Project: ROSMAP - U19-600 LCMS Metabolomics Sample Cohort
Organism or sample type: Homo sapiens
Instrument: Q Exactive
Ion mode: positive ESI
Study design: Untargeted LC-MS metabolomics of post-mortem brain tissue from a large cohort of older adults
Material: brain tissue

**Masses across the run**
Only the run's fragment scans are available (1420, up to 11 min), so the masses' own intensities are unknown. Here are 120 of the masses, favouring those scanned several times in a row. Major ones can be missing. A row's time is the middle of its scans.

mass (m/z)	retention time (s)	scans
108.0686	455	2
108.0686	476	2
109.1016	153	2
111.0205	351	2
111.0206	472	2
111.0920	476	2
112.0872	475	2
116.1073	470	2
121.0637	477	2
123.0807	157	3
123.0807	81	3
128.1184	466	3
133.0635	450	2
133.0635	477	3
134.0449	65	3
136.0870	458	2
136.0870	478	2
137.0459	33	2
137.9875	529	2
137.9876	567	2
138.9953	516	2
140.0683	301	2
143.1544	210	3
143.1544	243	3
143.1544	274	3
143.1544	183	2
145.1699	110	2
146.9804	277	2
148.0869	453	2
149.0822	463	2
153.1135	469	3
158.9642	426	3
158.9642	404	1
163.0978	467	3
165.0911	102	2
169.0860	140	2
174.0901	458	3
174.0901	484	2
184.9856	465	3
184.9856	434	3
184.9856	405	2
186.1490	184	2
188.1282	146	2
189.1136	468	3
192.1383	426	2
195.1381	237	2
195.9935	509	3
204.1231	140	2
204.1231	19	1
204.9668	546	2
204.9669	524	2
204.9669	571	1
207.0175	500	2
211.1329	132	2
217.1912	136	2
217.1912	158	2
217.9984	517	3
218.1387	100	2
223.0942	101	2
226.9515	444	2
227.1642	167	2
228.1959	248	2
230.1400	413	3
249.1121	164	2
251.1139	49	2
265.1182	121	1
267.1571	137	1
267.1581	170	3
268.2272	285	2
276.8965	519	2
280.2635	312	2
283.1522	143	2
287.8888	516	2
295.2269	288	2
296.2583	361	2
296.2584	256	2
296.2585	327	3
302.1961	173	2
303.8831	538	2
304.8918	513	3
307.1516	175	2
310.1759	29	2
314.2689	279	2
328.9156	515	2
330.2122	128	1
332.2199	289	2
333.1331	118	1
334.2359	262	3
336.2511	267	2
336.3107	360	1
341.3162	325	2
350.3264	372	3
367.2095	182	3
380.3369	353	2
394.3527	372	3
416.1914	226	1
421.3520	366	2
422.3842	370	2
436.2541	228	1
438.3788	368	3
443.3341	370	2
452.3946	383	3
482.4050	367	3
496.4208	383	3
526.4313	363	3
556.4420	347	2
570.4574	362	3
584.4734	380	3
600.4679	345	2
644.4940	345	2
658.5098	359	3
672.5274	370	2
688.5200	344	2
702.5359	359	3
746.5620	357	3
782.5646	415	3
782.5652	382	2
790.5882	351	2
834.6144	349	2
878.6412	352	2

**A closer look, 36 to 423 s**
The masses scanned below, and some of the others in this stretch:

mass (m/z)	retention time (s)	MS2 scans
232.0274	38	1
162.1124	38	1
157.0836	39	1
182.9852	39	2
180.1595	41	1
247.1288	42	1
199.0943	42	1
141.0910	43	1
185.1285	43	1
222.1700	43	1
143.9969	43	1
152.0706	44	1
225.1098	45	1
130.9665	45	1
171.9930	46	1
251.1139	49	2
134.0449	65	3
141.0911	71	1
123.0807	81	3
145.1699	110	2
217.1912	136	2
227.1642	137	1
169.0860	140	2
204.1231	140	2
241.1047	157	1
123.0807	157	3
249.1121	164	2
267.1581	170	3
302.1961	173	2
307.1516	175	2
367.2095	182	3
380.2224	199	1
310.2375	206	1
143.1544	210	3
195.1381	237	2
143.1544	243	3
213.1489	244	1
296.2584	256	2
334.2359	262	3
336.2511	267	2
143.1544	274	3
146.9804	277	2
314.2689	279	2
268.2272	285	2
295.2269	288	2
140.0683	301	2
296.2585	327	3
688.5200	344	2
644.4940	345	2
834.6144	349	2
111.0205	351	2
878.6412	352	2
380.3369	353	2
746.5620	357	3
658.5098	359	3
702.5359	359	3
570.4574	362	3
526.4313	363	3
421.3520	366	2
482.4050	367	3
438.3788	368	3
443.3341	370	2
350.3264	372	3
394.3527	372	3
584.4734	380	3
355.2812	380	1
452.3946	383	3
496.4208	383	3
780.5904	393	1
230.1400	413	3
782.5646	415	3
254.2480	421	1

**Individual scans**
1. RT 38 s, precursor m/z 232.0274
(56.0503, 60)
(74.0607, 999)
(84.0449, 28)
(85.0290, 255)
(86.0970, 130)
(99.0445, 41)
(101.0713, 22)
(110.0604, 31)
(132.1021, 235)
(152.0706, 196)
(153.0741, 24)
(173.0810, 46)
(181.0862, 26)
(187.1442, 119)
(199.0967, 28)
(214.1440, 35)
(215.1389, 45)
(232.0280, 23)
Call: Composition C8H10NO5S+; not identified further.

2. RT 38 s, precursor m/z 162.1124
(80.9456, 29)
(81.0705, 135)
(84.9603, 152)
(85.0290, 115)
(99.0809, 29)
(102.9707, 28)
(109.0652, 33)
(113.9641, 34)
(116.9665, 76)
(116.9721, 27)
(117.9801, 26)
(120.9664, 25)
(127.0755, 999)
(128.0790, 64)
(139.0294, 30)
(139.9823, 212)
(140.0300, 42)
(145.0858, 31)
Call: C7H16NO3+; most likely C7H12O3 as [M+NH4]+. No structure assigned. A better scan would help confirm this.
Peak assignments:
m/z 127.0755 C7H11O2+
m/z 85.0290 C4H5O2+
m/z 81.0705 C6H9+
Candidates for C7H12O3 [M+NH4]+, with the chance of each:
3-Butyrl propionic acid, CCCC(=O)CCC(=O)O: 13%
not listed: 87%

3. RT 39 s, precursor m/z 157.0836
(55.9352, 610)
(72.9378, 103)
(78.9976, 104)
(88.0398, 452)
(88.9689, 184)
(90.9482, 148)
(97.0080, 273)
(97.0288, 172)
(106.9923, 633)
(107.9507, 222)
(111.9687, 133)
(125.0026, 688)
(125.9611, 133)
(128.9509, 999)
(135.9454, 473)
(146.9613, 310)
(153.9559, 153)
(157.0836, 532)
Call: Ion formula probably C6H14NaO3+. This ion alone may not settle the call. Much of the strong signal is not assigned to this ion.

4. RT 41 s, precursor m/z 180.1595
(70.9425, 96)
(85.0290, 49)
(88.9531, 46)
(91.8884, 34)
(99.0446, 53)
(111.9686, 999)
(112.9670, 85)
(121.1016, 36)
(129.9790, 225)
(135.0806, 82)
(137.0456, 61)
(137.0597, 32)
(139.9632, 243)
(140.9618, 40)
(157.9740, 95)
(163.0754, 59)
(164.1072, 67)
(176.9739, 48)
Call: Likely inorganic or metal-containing ion. A better scan would help confirm this.

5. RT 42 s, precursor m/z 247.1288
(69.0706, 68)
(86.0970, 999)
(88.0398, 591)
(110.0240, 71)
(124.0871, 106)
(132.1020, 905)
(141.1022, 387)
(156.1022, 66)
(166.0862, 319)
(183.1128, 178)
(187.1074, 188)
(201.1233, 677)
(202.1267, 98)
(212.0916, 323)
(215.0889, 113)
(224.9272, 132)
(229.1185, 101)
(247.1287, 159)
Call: C10H19N2O5+; most likely C10H18N2O5 as [M+H]+. No structure assigned. Class: Carboxylic acids and derivatives.
Peak assignments:
m/z 247.1287 C10H19N2O5+ precursor
m/z 229.1185 C10H17N2O4+
m/z 212.0916 C10H14NO4+
m/z 201.1233 C9H17N2O3+
m/z 187.1074 C8H15N2O3+
m/z 183.1128 C9H15N2O2+
m/z 166.0862 C9H12NO2+
m/z 156.1022 C8H14NO2+
m/z 141.1022 C7H13N2O+
m/z 132.1020 C6H14NO2+
m/z 110.0240 C5H4NO2+
m/z 88.0398 C3H6NO2+
m/z 86.0970 C5H12N+
m/z 69.0706 C5H9+

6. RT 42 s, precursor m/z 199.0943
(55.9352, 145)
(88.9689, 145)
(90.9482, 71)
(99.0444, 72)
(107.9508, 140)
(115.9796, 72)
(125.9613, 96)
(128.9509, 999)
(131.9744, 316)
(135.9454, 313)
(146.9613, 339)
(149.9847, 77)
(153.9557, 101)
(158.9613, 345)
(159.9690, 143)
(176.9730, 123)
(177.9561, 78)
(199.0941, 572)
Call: Composition C8H16NaO4+; not identified further. This ion alone may not settle the call. Much of the strong signal is not assigned to this ion.

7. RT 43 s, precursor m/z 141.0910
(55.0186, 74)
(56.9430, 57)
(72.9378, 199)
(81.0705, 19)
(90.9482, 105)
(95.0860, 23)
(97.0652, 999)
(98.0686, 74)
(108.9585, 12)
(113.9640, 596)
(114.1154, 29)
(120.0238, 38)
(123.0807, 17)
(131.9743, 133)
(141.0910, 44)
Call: Composition C8H13O2+; not identified further. Much of the strong signal is not assigned to this ion.

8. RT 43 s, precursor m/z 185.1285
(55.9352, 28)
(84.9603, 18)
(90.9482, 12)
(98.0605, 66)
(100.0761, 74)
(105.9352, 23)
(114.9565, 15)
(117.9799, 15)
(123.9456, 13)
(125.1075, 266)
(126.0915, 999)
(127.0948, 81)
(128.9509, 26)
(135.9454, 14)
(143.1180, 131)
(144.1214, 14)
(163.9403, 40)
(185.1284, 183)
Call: Tentatively N-[3-(2-oxopyrrolidin-1-yl)propyl]acetamide, CC(=O)NCCCN1CCCC1=O (C9H16N2O2, [M+H]+).
Peak assignments:
m/z 185.1284 C9H17N2O2+ precursor
m/z 143.1180 C7H15N2O+
m/z 126.0915 C7H12NO+
m/z 125.1075 C7H13N2+
m/z 100.0761 C5H10NO+
m/z 98.0605 C5H8NO+
Candidates for C9H16N2O2 [M+H]+, with the chance of each:
N-[3-(2-oxopyrrolidin-1-yl)propyl]acetamide, CC(=O)NCCCN1CCCC1=O: 51%
not listed: 49%

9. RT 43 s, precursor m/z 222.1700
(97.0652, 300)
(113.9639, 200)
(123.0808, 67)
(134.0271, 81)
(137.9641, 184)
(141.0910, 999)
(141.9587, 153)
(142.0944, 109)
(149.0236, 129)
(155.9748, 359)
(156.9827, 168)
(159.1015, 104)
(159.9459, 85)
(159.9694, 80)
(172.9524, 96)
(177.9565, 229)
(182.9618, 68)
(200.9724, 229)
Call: C10H24NO4+; most likely C10H20O4 as [M+NH4]+. No structure assigned. Much of the strong signal is not assigned to this ion.

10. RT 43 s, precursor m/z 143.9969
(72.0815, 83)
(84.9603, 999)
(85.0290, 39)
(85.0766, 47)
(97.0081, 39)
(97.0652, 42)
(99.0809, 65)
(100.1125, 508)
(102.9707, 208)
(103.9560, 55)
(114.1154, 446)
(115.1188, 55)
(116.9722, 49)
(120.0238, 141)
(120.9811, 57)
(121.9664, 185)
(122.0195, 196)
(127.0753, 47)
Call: Likely inorganic or metal-containing ion. A better scan would help confirm this.

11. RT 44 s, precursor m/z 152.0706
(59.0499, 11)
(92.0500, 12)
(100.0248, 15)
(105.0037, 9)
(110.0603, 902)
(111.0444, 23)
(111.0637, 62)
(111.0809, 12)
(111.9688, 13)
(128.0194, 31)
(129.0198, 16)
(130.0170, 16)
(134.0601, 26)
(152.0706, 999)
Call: [M+H]+ of C8H9NO2; probably Acetaminophen, CC(=O)Nc1ccc(O)cc1 or a near isomer. Class: Phenols.
Peak assignments:
m/z 152.0706 C8H10NO2+ precursor
m/z 110.0603 C6H8NO+
Candidates for C8H9NO2 [M+H]+, with the chance of each:
Acetaminophen, CC(=O)Nc1ccc(O)cc1: 47%
not listed: 53%

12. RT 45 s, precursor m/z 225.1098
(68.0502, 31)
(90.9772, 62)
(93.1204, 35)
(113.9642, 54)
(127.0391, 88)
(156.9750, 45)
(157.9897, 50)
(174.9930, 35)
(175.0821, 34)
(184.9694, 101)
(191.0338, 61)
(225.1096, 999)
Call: Composition C10H18NaO4+; not identified further. This ion alone may not settle the call.

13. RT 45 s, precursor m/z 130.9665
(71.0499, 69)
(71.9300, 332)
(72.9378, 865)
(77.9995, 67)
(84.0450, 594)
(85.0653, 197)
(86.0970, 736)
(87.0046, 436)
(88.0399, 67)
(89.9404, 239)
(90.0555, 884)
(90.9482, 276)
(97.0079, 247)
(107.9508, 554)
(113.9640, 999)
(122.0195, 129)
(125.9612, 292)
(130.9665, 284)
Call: Probably not a sample metabolite as such: iron adduct ion, FeC2H5NO2+.

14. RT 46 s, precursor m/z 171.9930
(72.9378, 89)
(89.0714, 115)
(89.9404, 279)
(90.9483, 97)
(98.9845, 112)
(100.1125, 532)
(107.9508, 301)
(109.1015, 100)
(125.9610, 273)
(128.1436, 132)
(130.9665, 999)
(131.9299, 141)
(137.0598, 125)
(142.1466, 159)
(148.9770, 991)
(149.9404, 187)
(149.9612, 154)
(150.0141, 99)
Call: Likely inorganic or metal-containing ion.

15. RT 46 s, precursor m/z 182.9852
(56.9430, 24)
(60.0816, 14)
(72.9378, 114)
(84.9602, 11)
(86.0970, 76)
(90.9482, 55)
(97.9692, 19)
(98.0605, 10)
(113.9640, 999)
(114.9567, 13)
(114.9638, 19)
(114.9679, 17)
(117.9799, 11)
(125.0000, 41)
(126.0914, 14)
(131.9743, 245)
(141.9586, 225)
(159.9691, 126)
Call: Likely inorganic or metal-containing ion.

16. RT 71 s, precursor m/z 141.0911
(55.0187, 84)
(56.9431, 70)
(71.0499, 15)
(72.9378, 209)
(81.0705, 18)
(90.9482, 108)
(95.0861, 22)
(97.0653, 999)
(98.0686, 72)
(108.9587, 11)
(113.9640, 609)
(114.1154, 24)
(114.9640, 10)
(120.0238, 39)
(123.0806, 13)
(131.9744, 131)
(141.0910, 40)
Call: Composition C8H13O2+; not identified further. Much of the strong signal is not assigned to this ion.

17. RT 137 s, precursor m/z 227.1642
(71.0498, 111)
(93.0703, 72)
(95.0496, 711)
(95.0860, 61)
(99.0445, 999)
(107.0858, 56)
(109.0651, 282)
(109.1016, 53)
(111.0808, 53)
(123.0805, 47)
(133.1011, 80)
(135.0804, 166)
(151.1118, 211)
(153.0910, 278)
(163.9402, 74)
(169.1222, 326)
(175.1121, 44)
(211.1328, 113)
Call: C13H23O3+; most likely C13H22O3 as [M+H]+. No structure assigned.
Peak assignments:
m/z 211.1328 C12H19O3+
m/z 175.1121 C12H15O+
m/z 169.1222 C10H17O2+
m/z 153.0910 C9H13O2+
m/z 151.1118 C10H15O+
m/z 133.1011 C10H13+
m/z 123.0805 C8H11O+
m/z 111.0808 C7H11O+
m/z 109.1016 C8H13+
m/z 109.0651 C7H9O+
m/z 107.0858 C8H11+
m/z 99.0445 C5H7O2+
m/z 95.0860 C7H11+
m/z 95.0496 C6H7O+
m/z 93.0703 C7H9+
m/z 71.0498 C4H7O+

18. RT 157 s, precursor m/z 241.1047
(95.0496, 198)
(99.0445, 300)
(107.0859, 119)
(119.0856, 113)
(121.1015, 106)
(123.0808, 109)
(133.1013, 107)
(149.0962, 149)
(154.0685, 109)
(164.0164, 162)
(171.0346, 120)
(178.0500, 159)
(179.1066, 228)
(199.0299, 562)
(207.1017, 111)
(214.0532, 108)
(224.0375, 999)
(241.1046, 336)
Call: Low-mass fragments fit 99.0445 C5H7O2+.

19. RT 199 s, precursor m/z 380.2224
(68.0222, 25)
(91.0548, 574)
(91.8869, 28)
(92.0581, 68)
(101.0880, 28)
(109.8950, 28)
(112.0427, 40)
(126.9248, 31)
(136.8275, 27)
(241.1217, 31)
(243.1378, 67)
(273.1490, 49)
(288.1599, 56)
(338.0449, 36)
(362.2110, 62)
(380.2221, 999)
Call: Composition C24H30NO3+; not identified further. A better scan would help confirm this.
Peak assignments:
m/z 380.2221 C24H30NO3+ precursor
m/z 288.1599 C17H22NO3+
m/z 273.1490 C17H21O3+
m/z 243.1378 C16H19O2+
m/z 91.0548 C7H7+

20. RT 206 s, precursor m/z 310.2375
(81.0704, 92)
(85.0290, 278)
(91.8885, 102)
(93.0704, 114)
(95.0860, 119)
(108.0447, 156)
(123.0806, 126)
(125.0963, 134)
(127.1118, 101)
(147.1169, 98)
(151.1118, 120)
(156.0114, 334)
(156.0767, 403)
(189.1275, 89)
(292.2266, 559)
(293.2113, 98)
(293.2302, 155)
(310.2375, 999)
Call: Composition C18H32NO3+; not identified further.
Peak assignments:
m/z 310.2375 C18H32NO3+ precursor
m/z 293.2113 C18H29O3+
m/z 151.1118 C10H15O+
m/z 147.1169 C11H15+
m/z 127.1118 C8H15O+
m/z 125.0963 C8H13O+
m/z 123.0806 C8H11O+
m/z 108.0447 C6H6NO+
m/z 95.0860 C7H11+
m/z 93.0704 C7H9+
m/z 85.0290 C4H5O2+
m/z 81.0704 C6H9+

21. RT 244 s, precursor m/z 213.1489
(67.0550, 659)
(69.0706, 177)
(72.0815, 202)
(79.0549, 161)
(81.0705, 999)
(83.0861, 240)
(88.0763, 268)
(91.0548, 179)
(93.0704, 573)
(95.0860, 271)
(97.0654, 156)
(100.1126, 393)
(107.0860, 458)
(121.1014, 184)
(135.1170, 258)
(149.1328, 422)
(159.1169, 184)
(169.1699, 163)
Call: Mass differences fit 3 H2O to 159.1169, CH2O2 + H2O to 149.1328. Low-mass fragments fit 149.1328 C11H17+, 135.1170 C10H15+, 121.1014 C9H13+, 107.0860 C8H11+, 97.0654 C6H9O+, 95.0860 C7H11+, 93.0704 C7H9+, 83.0861 C6H11+, 81.0705 C6H9+, 79.0549 C6H7+.

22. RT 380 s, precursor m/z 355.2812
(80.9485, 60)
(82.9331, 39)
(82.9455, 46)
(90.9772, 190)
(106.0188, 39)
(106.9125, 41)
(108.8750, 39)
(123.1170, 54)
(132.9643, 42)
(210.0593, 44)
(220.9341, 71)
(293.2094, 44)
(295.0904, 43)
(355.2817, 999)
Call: Composition C19H40NaO4+; not identified further. This ion alone may not settle the call.

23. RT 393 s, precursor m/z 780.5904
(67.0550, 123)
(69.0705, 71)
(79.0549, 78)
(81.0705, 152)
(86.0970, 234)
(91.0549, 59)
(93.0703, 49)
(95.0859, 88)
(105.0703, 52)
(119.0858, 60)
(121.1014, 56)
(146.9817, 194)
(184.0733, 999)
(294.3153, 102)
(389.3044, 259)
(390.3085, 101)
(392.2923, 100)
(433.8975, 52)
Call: C45H83NO7P+; most likely C45H82NO7P as [M+H]+. No structure assigned. Class: Glycerophospholipids.
Peak assignments:
m/z 392.2923 C20H43NO4P+
m/z 184.0733 C5H15NO4P+
m/z 121.1014 C9H13+
m/z 119.0858 C9H11+
m/z 105.0703 C8H9+
m/z 95.0859 C7H11+
m/z 93.0703 C7H9+
m/z 91.0549 C7H7+
m/z 86.0970 C5H12N+
m/z 81.0705 C6H9+
m/z 79.0549 C6H7+
m/z 69.0705 C5H9+
m/z 67.0550 C5H7+

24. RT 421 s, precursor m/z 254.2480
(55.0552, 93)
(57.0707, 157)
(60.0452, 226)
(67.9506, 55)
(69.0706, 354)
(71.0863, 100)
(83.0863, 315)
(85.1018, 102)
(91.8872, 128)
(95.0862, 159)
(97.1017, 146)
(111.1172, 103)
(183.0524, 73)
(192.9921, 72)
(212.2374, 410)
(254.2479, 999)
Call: C16H32NO+; most likely C16H31NO as [M+H]+. No structure assigned.
Peak assignments:
m/z 254.2479 C16H32NO+ precursor
m/z 212.2374 C14H30N+
m/z 111.1172 C8H15+
m/z 97.1017 C7H13+
m/z 95.0862 C7H11+
m/z 85.1018 C6H13+
m/z 83.0863 C6H11+
m/z 71.0863 C5H11+
m/z 69.0706 C5H9+
m/z 60.0452 C2H6NO+
m/z 57.0707 C4H9+
m/z 55.0552 C4H7+

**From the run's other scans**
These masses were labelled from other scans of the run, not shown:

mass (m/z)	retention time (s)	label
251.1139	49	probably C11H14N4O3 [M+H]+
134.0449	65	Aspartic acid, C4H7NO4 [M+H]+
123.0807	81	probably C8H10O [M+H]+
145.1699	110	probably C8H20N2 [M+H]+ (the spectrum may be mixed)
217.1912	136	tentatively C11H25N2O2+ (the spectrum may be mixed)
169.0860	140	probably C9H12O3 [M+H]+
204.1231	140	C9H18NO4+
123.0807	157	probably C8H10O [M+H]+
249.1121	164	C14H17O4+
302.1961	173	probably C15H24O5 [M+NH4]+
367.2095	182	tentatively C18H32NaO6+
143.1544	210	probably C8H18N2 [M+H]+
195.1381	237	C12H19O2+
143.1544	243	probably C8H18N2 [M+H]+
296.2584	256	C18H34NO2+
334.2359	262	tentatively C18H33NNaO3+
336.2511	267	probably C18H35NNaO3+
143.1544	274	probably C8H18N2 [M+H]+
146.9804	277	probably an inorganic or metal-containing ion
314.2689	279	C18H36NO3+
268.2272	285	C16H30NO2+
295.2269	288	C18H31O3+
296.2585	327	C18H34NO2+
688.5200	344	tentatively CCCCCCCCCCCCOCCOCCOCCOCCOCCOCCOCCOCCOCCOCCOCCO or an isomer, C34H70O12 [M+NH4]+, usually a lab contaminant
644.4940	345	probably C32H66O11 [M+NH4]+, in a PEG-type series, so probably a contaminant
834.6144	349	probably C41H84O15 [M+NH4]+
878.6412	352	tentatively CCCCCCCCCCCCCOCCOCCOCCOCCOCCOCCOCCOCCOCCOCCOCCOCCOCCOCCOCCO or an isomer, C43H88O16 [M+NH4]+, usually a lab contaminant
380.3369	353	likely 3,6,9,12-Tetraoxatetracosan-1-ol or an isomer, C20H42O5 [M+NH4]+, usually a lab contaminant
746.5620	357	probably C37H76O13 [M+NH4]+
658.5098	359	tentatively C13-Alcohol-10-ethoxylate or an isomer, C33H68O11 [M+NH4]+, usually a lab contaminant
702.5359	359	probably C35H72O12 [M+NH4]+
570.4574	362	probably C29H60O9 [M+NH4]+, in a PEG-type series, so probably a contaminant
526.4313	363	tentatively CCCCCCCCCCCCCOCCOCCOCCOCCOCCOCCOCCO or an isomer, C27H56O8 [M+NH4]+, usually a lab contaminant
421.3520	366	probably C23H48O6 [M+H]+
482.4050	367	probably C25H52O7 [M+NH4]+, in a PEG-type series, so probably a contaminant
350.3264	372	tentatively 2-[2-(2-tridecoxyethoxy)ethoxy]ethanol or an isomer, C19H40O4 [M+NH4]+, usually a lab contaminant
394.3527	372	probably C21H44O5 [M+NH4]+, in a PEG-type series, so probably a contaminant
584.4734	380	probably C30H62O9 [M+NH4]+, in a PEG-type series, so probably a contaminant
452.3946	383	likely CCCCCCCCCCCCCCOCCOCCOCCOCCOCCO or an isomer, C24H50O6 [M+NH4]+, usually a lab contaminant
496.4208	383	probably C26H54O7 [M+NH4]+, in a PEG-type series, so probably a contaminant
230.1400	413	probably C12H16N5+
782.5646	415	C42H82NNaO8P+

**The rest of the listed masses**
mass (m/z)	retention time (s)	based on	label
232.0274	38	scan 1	probably C8H10NO5S+
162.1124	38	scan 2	probably C7H12O3 [M+NH4]+
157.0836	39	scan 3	tentatively C6H14NaO3+ (the spectrum may be mixed)
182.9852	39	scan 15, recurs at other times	probably an inorganic or metal-containing ion (perhaps background, or a peak's tail)
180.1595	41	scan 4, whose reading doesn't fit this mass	no label
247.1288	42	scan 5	probably C10H18N2O5 [M+H]+
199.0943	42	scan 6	probably C8H16NaO4+ (the spectrum may be mixed)
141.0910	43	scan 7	probably C8H13O2+ (the spectrum may be mixed)
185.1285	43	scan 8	tentatively N-[3-(2-oxopyrrolidin-1-yl)propyl]acetamide, C9H16N2O2 [M+H]+
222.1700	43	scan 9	probably C10H20O4 [M+NH4]+ (the spectrum may be mixed)
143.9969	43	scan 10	probably an inorganic or metal-containing ion
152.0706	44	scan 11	likely Acetaminophen or an isomer, C8H9NO2 [M+H]+
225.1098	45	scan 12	probably C10H18NaO4+
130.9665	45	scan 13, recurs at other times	probably an iron adduct ion (perhaps background, or a peak's tail)
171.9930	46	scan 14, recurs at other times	probably an inorganic or metal-containing ion (perhaps background, or a peak's tail)
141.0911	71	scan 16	probably C8H13O2+ (the spectrum may be mixed)
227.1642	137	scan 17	probably C13H22O3 [M+H]+
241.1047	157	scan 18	no label
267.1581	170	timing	probably [M+H-H2O]+ of the molecule that gives 302.1961 (C15H24O5)
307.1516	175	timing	probably [M+Na]+ of the molecule that gives 302.1961 (C15H24O5)
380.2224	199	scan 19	probably C24H30NO3+
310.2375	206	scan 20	C18H32NO3+
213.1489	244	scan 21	no label
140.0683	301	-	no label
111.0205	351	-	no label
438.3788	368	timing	probably [M+NH4]+ of the molecule that gives 421.3520 (C23H48O6)
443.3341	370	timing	probably [M+Na]+ of the molecule that gives 421.3520 (C23H48O6)
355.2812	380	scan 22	probably C19H40NaO4+
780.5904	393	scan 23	probably C45H82NO7P [M+H]+
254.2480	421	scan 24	probably C16H31NO [M+H]+

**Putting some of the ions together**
- At 173 s, 3 masses probably come from one molecule, C15H24O5: 302.1961 [M+NH4]+, 307.1516 [M+Na]+ and 267.1581 [M+H-H2O]+.
- At 366 s, 3 masses probably come from one molecule, C23H48O6: 421.3520 [M+H]+, 443.3341 [M+Na]+ and 438.3788 [M+NH4]+.